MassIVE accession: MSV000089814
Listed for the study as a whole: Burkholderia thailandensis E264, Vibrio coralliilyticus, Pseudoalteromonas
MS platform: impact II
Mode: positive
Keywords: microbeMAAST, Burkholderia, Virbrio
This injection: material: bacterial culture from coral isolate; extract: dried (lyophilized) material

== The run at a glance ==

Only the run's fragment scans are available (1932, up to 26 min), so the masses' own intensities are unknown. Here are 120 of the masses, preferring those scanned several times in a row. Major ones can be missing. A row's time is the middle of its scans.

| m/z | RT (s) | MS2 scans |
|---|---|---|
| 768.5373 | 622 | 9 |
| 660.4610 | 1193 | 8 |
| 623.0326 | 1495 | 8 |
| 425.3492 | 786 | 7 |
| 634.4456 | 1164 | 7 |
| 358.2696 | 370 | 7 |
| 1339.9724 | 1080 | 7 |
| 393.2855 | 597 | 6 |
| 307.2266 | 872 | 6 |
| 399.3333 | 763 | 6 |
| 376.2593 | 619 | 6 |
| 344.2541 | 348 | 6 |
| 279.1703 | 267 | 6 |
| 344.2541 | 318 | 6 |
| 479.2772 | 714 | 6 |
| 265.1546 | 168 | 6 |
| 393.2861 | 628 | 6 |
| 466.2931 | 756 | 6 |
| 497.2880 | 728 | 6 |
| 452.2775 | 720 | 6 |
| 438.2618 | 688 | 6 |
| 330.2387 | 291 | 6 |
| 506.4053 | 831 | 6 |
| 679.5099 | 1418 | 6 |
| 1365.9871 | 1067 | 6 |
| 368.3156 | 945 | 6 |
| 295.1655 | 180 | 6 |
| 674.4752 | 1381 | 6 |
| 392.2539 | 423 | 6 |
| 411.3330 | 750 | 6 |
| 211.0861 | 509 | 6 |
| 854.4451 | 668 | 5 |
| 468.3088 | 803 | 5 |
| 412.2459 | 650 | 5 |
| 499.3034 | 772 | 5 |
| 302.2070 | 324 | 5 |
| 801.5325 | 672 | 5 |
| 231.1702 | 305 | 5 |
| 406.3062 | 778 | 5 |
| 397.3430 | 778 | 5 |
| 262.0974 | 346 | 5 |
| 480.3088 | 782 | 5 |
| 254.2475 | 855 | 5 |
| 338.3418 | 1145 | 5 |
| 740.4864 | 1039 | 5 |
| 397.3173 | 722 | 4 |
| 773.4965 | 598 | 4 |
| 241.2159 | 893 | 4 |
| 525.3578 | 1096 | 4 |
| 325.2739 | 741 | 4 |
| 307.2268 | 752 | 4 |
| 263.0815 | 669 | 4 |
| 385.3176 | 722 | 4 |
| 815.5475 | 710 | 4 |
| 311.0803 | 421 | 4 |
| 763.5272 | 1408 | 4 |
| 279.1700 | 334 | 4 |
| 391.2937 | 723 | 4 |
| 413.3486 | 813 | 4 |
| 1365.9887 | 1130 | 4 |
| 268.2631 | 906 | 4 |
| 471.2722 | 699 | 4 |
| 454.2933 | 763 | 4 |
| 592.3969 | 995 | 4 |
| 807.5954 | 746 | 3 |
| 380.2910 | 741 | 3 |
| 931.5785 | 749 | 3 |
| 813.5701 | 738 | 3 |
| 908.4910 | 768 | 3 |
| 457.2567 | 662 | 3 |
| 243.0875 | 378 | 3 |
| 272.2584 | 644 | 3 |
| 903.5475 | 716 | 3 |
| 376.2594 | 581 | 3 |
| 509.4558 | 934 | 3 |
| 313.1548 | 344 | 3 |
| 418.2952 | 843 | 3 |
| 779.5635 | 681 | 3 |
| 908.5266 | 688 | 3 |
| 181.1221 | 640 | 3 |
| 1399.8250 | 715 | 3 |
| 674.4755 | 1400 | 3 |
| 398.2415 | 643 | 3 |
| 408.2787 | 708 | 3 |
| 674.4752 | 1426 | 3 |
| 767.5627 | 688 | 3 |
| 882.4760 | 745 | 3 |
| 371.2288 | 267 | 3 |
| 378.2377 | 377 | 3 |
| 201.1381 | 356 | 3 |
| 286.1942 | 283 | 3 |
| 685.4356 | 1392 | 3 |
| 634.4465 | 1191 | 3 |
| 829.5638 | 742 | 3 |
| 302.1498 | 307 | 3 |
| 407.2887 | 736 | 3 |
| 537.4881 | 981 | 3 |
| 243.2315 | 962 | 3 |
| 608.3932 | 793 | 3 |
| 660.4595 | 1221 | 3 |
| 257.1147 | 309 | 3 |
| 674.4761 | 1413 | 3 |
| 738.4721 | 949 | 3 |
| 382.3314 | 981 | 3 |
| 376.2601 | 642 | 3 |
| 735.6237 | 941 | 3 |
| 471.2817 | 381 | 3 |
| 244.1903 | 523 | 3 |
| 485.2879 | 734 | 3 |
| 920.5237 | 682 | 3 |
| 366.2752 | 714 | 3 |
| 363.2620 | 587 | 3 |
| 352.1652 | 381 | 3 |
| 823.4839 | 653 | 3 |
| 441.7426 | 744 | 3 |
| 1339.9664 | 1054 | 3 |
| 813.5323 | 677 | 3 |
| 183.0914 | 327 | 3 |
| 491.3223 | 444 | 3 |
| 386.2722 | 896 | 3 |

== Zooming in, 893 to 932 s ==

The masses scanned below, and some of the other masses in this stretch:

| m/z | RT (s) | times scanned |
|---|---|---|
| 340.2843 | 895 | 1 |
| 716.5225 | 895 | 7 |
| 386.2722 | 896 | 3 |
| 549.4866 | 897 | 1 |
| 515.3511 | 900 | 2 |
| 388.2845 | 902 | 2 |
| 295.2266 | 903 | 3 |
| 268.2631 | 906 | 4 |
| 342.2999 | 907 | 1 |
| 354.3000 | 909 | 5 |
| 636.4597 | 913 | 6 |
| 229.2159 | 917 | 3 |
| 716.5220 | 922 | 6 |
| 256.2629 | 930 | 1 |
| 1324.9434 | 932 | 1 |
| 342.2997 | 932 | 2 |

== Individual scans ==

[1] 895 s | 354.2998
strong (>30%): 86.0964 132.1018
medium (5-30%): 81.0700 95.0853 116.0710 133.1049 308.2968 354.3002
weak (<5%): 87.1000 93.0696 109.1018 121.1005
C21H40NO3+; most likely C21H39NO3 as [M+H]+. No structure assigned. Estimated probability 0.99.
Annotated peaks:
- m/z 81.0700 C6H9+
- m/z 86.0964 C5H12N+
- m/z 95.0853 C7H11+
- m/z 116.0710 C5H10NO2+
- m/z 121.1005 C9H13+
- m/z 132.1018 C6H14NO2+
- m/z 354.3002 C21H40NO3+ precursor

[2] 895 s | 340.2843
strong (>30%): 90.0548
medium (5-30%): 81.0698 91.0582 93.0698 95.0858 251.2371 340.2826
A weak lead: FA 17:1 amide of alanine, C20H37NO3, [M+H]+. Estimated probability 0.66.
Annotated peaks:
- m/z 81.0698 C6H9+
- m/z 90.0548 C3H8NO2+
- m/z 93.0698 C7H9+
- m/z 95.0858 C7H11+
- m/z 251.2371 C17H31O+
- m/z 340.2826 C20H38NO3+ precursor

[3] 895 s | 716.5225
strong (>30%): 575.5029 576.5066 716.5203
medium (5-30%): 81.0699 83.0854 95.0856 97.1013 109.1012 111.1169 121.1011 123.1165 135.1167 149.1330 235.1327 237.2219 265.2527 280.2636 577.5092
phosphatidylethanolamine; PE 34:2; C39H74NO8P; [M+H]+. Sum composition; the individual chains are not resolved.
Annotated peaks:
- m/z 81.0699 C6H9+
- m/z 83.0854 C6H11+
- m/z 95.0856 C7H11+
- m/z 97.1013 C7H13+
- m/z 109.1012 C8H13+
- m/z 111.1169 C8H15+
- m/z 121.1011 C9H13+
- m/z 123.1165 C9H15+
- m/z 135.1167 C10H15+
- m/z 149.1330 C11H17+
- m/z 235.1327 C14H19O3+
- m/z 237.2219 C16H29O+
- m/z 265.2527 C18H33O+
- m/z 280.2636 C18H34NO+
- m/z 575.5029 C37H67O4+
- m/z 716.5203 C39H75NO8P+ precursor

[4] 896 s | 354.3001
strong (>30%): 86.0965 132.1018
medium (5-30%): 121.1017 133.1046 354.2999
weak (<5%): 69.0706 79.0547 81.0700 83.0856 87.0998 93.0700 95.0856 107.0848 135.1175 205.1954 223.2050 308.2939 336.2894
C21H40NO3+; most likely C21H39NO3 as [M+H]+. No structure assigned. Estimated probability 0.98. Likely class: Carboxylic acids and derivatives.
Annotated peaks:
- m/z 86.0965 C5H12N+
- m/z 121.1017 C9H13+
- m/z 132.1018 C6H14NO2+
- m/z 308.2939 C20H38NO+
- m/z 354.2999 C21H40NO3+ precursor

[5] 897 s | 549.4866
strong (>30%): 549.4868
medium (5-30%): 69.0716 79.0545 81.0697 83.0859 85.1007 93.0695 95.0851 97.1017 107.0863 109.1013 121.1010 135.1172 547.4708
Ion formula probably C35H65O4+. Estimated probability 0.89.
Annotated peaks:
- m/z 79.0545 C6H7+
- m/z 81.0697 C6H9+
- m/z 83.0859 C6H11+
- m/z 85.1007 C6H13+
- m/z 93.0695 C7H9+
- m/z 95.0851 C7H11+
- m/z 97.1017 C7H13+
- m/z 107.0863 C8H11+
- m/z 109.1013 C8H13+
- m/z 121.1010 C9H13+
- m/z 135.1172 C10H15+
- m/z 549.4868 C35H65O4+ precursor

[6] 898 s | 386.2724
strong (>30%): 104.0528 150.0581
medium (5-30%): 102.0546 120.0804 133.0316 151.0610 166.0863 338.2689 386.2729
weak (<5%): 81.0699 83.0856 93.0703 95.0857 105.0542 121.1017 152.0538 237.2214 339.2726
Likely the lipid FA 16:1 amide of methionine (C21H39NO3S, [M+H]+). Estimated probability 0.79.
Annotated peaks:
- m/z 102.0546 C4H8NO2+
- m/z 104.0528 C4H10NS+
- m/z 120.0804 C8H10N+
- m/z 133.0316 C5H9O2S+
- m/z 150.0581 C5H12NO2S+
- m/z 166.0863 C9H12NO2+
- m/z 338.2689 C20H36NO3+
- m/z 386.2729 C21H40NO3S+ precursor

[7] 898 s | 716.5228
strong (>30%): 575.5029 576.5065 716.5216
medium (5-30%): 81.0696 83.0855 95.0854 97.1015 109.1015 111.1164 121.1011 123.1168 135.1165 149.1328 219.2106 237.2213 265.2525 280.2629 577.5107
[M+H]+ of PE 34:2, C39H74NO8P (rule-based lipid annotation).
Annotated peaks:
- m/z 81.0696 C6H9+
- m/z 83.0855 C6H11+
- m/z 95.0854 C7H11+
- m/z 97.1015 C7H13+
- m/z 109.1015 C8H13+
- m/z 111.1164 C8H15+
- m/z 121.1011 C9H13+
- m/z 123.1168 C9H15+
- m/z 135.1165 C10H15+
- m/z 149.1328 C11H17+
- m/z 219.2106 C16H27+
- m/z 237.2213 C16H29O+
- m/z 265.2525 C18H33O+
- m/z 280.2629 C18H34NO+
- m/z 575.5029 C37H67O4+
- m/z 716.5216 C39H75NO8P+ precursor

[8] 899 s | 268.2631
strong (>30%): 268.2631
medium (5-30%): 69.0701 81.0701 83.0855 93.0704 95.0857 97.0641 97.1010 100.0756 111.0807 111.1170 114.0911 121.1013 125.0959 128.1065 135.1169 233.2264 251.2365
Composition C17H34NO+; not identified further. Estimated probability 1.00. Likely class: Fatty Acyls.
Annotated peaks:
- m/z 69.0701 C5H9+
- m/z 81.0701 C6H9+
- m/z 83.0855 C6H11+
- m/z 93.0704 C7H9+
- m/z 95.0857 C7H11+
- m/z 97.0641 C6H9O+
- m/z 97.1010 C7H13+
- m/z 100.0756 C5H10NO+
- m/z 111.0807 C7H11O+
- m/z 111.1170 C8H15+
- m/z 114.0911 C6H12NO+
- m/z 121.1013 C9H13+
- m/z 125.0959 C8H13O+
- m/z 128.1065 C7H14NO+
- m/z 135.1169 C10H15+
- m/z 233.2264 C17H29+
- m/z 251.2365 C17H31O+
- m/z 268.2631 C17H34NO+ precursor

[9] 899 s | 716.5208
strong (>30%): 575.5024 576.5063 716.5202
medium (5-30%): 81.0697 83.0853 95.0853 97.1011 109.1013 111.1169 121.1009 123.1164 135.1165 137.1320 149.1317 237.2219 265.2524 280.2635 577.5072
Lipid: PE 34:2 (C39H74NO8P, [M+H]+).
Annotated peaks:
- m/z 81.0697 C6H9+
- m/z 83.0853 C6H11+
- m/z 95.0853 C7H11+
- m/z 97.1011 C7H13+
- m/z 109.1013 C8H13+
- m/z 111.1169 C8H15+
- m/z 121.1009 C9H13+
- m/z 123.1164 C9H15+
- m/z 135.1165 C10H15+
- m/z 137.1320 C10H17+
- m/z 149.1317 C11H17+
- m/z 237.2219 C16H29O+
- m/z 265.2524 C18H33O+
- m/z 280.2635 C18H34NO+
- m/z 575.5024 C37H67O4+
- m/z 716.5202 C39H75NO8P+ precursor

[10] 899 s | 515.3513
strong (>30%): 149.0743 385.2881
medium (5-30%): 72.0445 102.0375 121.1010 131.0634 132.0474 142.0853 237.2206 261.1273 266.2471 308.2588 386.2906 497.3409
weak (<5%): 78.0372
C27H51N2O5S+; most likely C27H50N2O5S as [M+H]+. No structure assigned. Estimated probability 0.86. Likely class: Fatty Acyls.
Possible structures for C27H50N2O5S [M+H]+ (probability):
- CCCCCCC=CCCCCCCCC(=O)SCCNC(=O)CCNC(=O)C(O)C(C)(C)CO (in silico), p=0.17
- something else, p=0.83
Annotated peaks:
- m/z 72.0445 C3H6NO+
- m/z 78.0372 C2H8NS+
- m/z 102.0375 C4H8NS+
- m/z 121.1010 C9H13+
- m/z 131.0634 C5H11N2S+
- m/z 132.0474 C5H10NOS+
- m/z 142.0853 C7H12NO2+
- m/z 149.0743 C5H13N2OS+
- m/z 237.2206 C16H29O+
- m/z 266.2471 C17H32NO+
- m/z 308.2588 C19H34NO2+
- m/z 385.2881 C21H41N2O2S+
- m/z 497.3409 C27H49N2O4S+

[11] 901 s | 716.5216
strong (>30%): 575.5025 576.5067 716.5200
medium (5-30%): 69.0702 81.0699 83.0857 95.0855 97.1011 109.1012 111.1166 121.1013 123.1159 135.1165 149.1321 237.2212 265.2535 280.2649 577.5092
[M+H]+ of PE 34:2, C39H74NO8P (rule-based lipid annotation).
Annotated peaks:
- m/z 69.0702 C5H9+
- m/z 81.0699 C6H9+
- m/z 83.0857 C6H11+
- m/z 95.0855 C7H11+
- m/z 97.1011 C7H13+
- m/z 109.1012 C8H13+
- m/z 111.1166 C8H15+
- m/z 121.1013 C9H13+
- m/z 123.1159 C9H15+
- m/z 135.1165 C10H15+
- m/z 149.1321 C11H17+
- m/z 237.2212 C16H29O+
- m/z 265.2535 C18H33O+
- m/z 575.5025 C37H67O4+
- m/z 716.5200 C39H75NO8P+ precursor

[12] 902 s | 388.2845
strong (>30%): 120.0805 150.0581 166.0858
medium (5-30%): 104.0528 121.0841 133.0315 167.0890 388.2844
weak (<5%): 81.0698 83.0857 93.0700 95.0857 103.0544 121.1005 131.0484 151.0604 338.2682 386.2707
C24H38NO3+; most likely C24H37NO3 as [M+H]+. No structure assigned. Estimated probability 0.96. Likely class: Carboxylic acids and derivatives.
Annotated peaks:
- m/z 81.0698 C6H9+
- m/z 120.0805 C8H10N+
- m/z 166.0858 C9H12NO2+
- m/z 388.2844 C24H38NO3+ precursor

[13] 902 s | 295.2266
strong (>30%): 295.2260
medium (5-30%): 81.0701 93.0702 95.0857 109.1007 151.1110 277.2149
Composition C18H31O3+; not identified further. Estimated probability 1.00.
Annotated peaks:
- m/z 81.0701 C6H9+
- m/z 93.0702 C7H9+
- m/z 95.0857 C7H11+
- m/z 109.1007 C8H13+
- m/z 151.1110 C10H15O+
- m/z 277.2149 C18H29O2+
- m/z 295.2260 C18H31O3+ precursor

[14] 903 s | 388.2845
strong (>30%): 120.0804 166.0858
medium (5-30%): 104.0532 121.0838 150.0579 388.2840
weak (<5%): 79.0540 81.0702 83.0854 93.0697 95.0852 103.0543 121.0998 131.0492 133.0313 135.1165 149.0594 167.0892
C24H38NO3+; most likely C24H37NO3 as [M+H]+. No structure assigned. Estimated probability 0.97. Likely class: Carboxylic acids and derivatives.
Annotated peaks:
- m/z 103.0543 C8H7+
- m/z 120.0804 C8H10N+
- m/z 166.0858 C9H12NO2+
- m/z 388.2840 C24H38NO3+ precursor

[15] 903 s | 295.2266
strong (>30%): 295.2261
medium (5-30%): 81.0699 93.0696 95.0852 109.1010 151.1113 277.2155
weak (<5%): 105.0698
C18H31O3+; most likely C18H30O3 as [M+H]+. No structure assigned. Estimated probability 0.95.
Annotated peaks:
- m/z 81.0699 C6H9+
- m/z 93.0696 C7H9+
- m/z 95.0852 C7H11+
- m/z 105.0698 C8H9+
- m/z 109.1010 C8H13+
- m/z 151.1113 C10H15O+
- m/z 277.2155 C18H29O2+
- m/z 295.2261 C18H31O3+ precursor

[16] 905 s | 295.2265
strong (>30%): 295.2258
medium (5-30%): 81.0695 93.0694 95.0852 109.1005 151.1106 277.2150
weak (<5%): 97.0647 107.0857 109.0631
Composition C18H31O3+; not identified further. Estimated probability 0.99.
Annotated peaks:
- m/z 81.0695 C6H9+
- m/z 93.0694 C7H9+
- m/z 95.0852 C7H11+
- m/z 97.0647 C6H9O+
- m/z 107.0857 C8H11+
- m/z 109.1005 C8H13+
- m/z 277.2150 C18H29O2+
- m/z 295.2258 C18H31O3+ precursor

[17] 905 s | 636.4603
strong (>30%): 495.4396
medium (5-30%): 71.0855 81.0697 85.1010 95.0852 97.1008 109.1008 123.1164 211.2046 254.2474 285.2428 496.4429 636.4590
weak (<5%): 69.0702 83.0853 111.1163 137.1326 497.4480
Fragments are those of a phosphatidylethanolamine. Mass fits PE 28:0, C33H66NO8P, as [M+H]+.
Annotated peaks:
- m/z 71.0855 C5H11+
- m/z 81.0697 C6H9+
- m/z 85.1010 C6H13+
- m/z 95.0852 C7H11+
- m/z 97.1008 C7H13+
- m/z 109.1008 C8H13+
- m/z 111.1163 C8H15+
- m/z 123.1164 C9H15+
- m/z 211.2046 C14H27O+
- m/z 254.2474 C16H32NO+
- m/z 285.2428 C17H33O3+
- m/z 495.4396 C31H59O4+
- m/z 636.4590 C33H67NO8P+ precursor

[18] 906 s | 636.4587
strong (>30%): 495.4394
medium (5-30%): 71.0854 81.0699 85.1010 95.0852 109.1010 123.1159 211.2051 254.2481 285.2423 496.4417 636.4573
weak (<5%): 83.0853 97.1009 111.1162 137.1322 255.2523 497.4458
Level 3: PE 28:0 | C33H66NO8P | [M+H]+.
Annotated peaks:
- m/z 71.0854 C5H11+
- m/z 81.0699 C6H9+
- m/z 85.1010 C6H13+
- m/z 95.0852 C7H11+
- m/z 97.1009 C7H13+
- m/z 109.1010 C8H13+
- m/z 111.1162 C8H15+
- m/z 123.1159 C9H15+
- m/z 211.2051 C14H27O+
- m/z 254.2481 C16H32NO+
- m/z 285.2423 C17H33O3+
- m/z 495.4394 C31H59O4+
- m/z 636.4573 C33H67NO8P+ precursor

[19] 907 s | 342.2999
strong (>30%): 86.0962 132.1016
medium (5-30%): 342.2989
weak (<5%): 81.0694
C20H40NO3+; most likely C20H39NO3 as [M+H]+. No structure assigned. Estimated probability 0.99. Likely class: Carboxylic acids and derivatives.
Possible structures for C20H39NO3 [M+H]+ (probability):
- Leu-C14:0, CCCCCCCCCCCCCC(=O)NC(CC(C)C)C(=O)O, p=0.20
- something else, p=0.80
Annotated peaks:
- m/z 81.0694 C6H9+
- m/z 86.0962 C5H12N+
- m/z 132.1016 C6H14NO2+
- m/z 342.2989 C20H40NO3+ precursor

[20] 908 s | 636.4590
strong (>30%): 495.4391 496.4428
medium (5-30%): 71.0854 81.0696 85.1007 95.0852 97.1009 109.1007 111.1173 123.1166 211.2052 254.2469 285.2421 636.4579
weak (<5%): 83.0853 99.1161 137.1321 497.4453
Level 3: PE 28:0 | C33H66NO8P | [M+H]+.
Annotated peaks:
- m/z 71.0854 C5H11+
- m/z 81.0696 C6H9+
- m/z 85.1007 C6H13+
- m/z 95.0852 C7H11+
- m/z 97.1009 C7H13+
- m/z 109.1007 C8H13+
- m/z 111.1173 C8H15+
- m/z 123.1166 C9H15+
- m/z 137.1321 C10H17+
- m/z 211.2052 C14H27O+
- m/z 254.2469 C16H32NO+
- m/z 285.2421 C17H33O3+
- m/z 495.4391 C31H59O4+
- m/z 636.4579 C33H67NO8P+ precursor

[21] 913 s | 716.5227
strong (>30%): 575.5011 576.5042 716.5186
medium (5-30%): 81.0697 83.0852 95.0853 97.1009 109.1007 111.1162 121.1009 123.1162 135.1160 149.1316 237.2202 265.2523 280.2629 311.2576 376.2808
phosphatidylethanolamine; PE 34:2; C39H74NO8P; [M+H]+.
Annotated peaks:
- m/z 81.0697 C6H9+
- m/z 83.0852 C6H11+
- m/z 95.0853 C7H11+
- m/z 97.1009 C7H13+
- m/z 109.1007 C8H13+
- m/z 111.1162 C8H15+
- m/z 121.1009 C9H13+
- m/z 123.1162 C9H15+
- m/z 135.1160 C10H15+
- m/z 149.1316 C11H17+
- m/z 237.2202 C16H29O+
- m/z 265.2523 C18H33O+
- m/z 280.2629 C18H34NO+
- m/z 311.2576 C19H35O3+
- m/z 575.5011 C37H67O4+
- m/z 716.5186 C39H75NO8P+ precursor

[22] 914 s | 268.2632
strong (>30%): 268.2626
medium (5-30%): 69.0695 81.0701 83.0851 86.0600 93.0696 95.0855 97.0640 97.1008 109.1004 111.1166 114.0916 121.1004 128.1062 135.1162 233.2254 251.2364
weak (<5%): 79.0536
C17H34NO+; most likely C17H33NO as [M+H]+. No structure assigned. Estimated probability 0.91. Likely class: Fatty Acyls.
Annotated peaks:
- m/z 69.0695 C5H9+
- m/z 79.0536 C6H7+
- m/z 81.0701 C6H9+
- m/z 83.0851 C6H11+
- m/z 86.0600 C4H8NO+
- m/z 93.0696 C7H9+
- m/z 95.0855 C7H11+
- m/z 97.0640 C6H9O+
- m/z 97.1008 C7H13+
- m/z 109.1004 C8H13+
- m/z 111.1166 C8H15+
- m/z 114.0916 C6H12NO+
- m/z 121.1004 C9H13+
- m/z 128.1062 C7H14NO+
- m/z 135.1162 C10H15+
- m/z 233.2254 C17H29+
- m/z 251.2364 C17H31O+
- m/z 268.2626 C17H34NO+ precursor

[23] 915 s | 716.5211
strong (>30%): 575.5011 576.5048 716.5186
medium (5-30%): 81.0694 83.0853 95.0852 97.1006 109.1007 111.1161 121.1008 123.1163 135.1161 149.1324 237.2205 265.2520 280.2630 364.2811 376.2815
Lipid: PE 34:2 (C39H74NO8P, [M+H]+).
Annotated peaks:
- m/z 81.0694 C6H9+
- m/z 83.0853 C6H11+
- m/z 95.0852 C7H11+
- m/z 97.1006 C7H13+
- m/z 109.1007 C8H13+
- m/z 111.1161 C8H15+
- m/z 121.1008 C9H13+
- m/z 123.1163 C9H15+
- m/z 135.1161 C10H15+
- m/z 149.1324 C11H17+
- m/z 237.2205 C16H29O+
- m/z 265.2520 C18H33O+
- m/z 280.2630 C18H34NO+
- m/z 575.5011 C37H67O4+
- m/z 716.5186 C39H75NO8P+ precursor

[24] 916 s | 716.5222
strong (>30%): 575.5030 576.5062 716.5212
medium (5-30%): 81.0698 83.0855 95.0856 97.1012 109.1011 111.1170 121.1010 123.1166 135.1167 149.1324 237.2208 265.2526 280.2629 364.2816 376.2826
PE 34:2, C39H74NO8P, [M+H]+; phosphatidylethanolamine by its class-specific fragments. Sum composition; the individual chains are not resolved.
Annotated peaks:
- m/z 81.0698 C6H9+
- m/z 83.0855 C6H11+
- m/z 95.0856 C7H11+
- m/z 97.1012 C7H13+
- m/z 109.1011 C8H13+
- m/z 111.1170 C8H15+
- m/z 121.1010 C9H13+
- m/z 123.1166 C9H15+
- m/z 135.1167 C10H15+
- m/z 149.1324 C11H17+
- m/z 237.2208 C16H29O+
- m/z 265.2526 C18H33O+
- m/z 280.2629 C18H34NO+
- m/z 575.5030 C37H67O4+
- m/z 716.5212 C39H75NO8P+ precursor

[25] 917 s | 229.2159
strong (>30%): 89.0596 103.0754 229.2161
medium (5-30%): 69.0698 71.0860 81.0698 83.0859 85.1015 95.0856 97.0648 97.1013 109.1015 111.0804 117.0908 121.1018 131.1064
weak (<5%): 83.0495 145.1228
C14H29O2+; most likely C14H28O2 as [M+H]+. No structure assigned. Estimated probability 1.00. Likely class: Fatty Acyls.
Possible structures for C14H28O2 [M+H]+ (probability):
- Ethyl dodecanoate, CCCCCCCCCCCC(=O)OCC, p=0.08
- Myristic acid, CCCCCCCCCCCCCC(=O)O, p=0.07
- something else, p=0.85
Annotated peaks:
- m/z 69.0698 C5H9+
- m/z 71.0860 C5H11+
- m/z 81.0698 C6H9+
- m/z 83.0495 C5H7O+
- m/z 83.0859 C6H11+
- m/z 85.1015 C6H13+
- m/z 95.0856 C7H11+
- m/z 97.0648 C6H9O+
- m/z 97.1013 C7H13+
- m/z 103.0754 C5H11O2+
- m/z 109.1015 C8H13+
- m/z 111.0804 C7H11O+
- m/z 117.0908 C6H13O2+
- m/z 121.1018 C9H13+
- m/z 131.1064 C7H15O2+
- m/z 145.1228 C8H17O2+
- m/z 229.2161 C14H29O2+ precursor

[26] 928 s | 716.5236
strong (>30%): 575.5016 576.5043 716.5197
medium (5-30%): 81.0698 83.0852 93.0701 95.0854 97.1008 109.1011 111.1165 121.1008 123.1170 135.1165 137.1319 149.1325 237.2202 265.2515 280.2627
phosphatidylethanolamine; PE 34:2; C39H74NO8P; [M+H]+.
Annotated peaks:
- m/z 81.0698 C6H9+
- m/z 83.0852 C6H11+
- m/z 93.0701 C7H9+
- m/z 95.0854 C7H11+
- m/z 97.1008 C7H13+
- m/z 109.1011 C8H13+
- m/z 111.1165 C8H15+
- m/z 121.1008 C9H13+
- m/z 123.1170 C9H15+
- m/z 135.1165 C10H15+
- m/z 137.1319 C10H17+
- m/z 149.1325 C11H17+
- m/z 237.2202 C16H29O+
- m/z 265.2515 C18H33O+
- m/z 280.2627 C18H34NO+
- m/z 575.5016 C37H67O4+
- m/z 716.5197 C39H75NO8P+ precursor

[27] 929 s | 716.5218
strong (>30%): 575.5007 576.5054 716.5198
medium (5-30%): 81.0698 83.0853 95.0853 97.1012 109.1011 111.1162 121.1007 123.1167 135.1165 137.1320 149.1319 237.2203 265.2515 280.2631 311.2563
Fragments are those of a phosphatidylethanolamine. Mass fits PE 34:2, C39H74NO8P, as [M+H]+. Only the total of carbons and double bonds is known.
Annotated peaks:
- m/z 81.0698 C6H9+
- m/z 83.0853 C6H11+
- m/z 95.0853 C7H11+
- m/z 97.1012 C7H13+
- m/z 109.1011 C8H13+
- m/z 111.1162 C8H15+
- m/z 121.1007 C9H13+
- m/z 123.1167 C9H15+
- m/z 135.1165 C10H15+
- m/z 137.1320 C10H17+
- m/z 149.1319 C11H17+
- m/z 237.2203 C16H29O+
- m/z 265.2515 C18H33O+
- m/z 280.2631 C18H34NO+
- m/z 575.5007 C37H67O4+
- m/z 716.5198 C39H75NO8P+ precursor

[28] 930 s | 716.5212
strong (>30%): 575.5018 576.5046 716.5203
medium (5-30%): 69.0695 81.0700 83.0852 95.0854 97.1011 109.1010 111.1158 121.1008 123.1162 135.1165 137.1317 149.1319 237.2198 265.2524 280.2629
PE 34:2, C39H74NO8P, [M+H]+; phosphatidylethanolamine by its class-specific fragments.
Annotated peaks:
- m/z 69.0695 C5H9+
- m/z 81.0700 C6H9+
- m/z 83.0852 C6H11+
- m/z 95.0854 C7H11+
- m/z 97.1011 C7H13+
- m/z 109.1010 C8H13+
- m/z 111.1158 C8H15+
- m/z 121.1008 C9H13+
- m/z 123.1162 C9H15+
- m/z 135.1165 C10H15+
- m/z 137.1317 C10H17+
- m/z 149.1319 C11H17+
- m/z 265.2524 C18H33O+
- m/z 280.2629 C18H34NO+
- m/z 575.5018 C37H67O4+
- m/z 716.5203 C39H75NO8P+ precursor

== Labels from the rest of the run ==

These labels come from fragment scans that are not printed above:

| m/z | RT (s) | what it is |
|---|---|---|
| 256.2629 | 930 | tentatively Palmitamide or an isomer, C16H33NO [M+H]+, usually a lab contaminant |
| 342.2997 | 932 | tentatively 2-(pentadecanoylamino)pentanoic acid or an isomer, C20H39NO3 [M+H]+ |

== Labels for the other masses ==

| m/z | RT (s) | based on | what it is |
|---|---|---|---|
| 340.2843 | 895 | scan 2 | tentatively FA 17:1 amide of alanine, C20H37NO3 [M+H]+ |
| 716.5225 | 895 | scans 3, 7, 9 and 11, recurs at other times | PE 34:2, C39H74NO8P [M+H]+ (perhaps background, or a peak's tail) |
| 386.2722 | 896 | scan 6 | likely FA 16:1 amide of methionine, C21H39NO3S [M+H]+ |
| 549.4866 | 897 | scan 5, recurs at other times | tentatively C35H65O4+ (perhaps background, or a peak's tail) |
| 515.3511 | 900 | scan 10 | probably C27H50N2O5S [M+H]+ |
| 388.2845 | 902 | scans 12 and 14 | probably C24H37NO3 [M+H]+ |
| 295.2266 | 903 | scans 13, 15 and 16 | probably C18H30O3 [M+H]+ |
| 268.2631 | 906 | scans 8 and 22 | probably C17H33NO [M+H]+ |
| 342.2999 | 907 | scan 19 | probably C20H39NO3 [M+H]+ |
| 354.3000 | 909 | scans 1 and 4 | probably C21H39NO3 [M+H]+ |
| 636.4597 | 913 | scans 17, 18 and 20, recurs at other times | PE 28:0, C33H66NO8P [M+H]+ (perhaps background, or a peak's tail) |
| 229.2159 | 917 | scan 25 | probably C14H28O2 [M+H]+ |
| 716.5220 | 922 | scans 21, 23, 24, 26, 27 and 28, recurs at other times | PE 34:2, C39H74NO8P [M+H]+ (perhaps background, or a peak's tail) |
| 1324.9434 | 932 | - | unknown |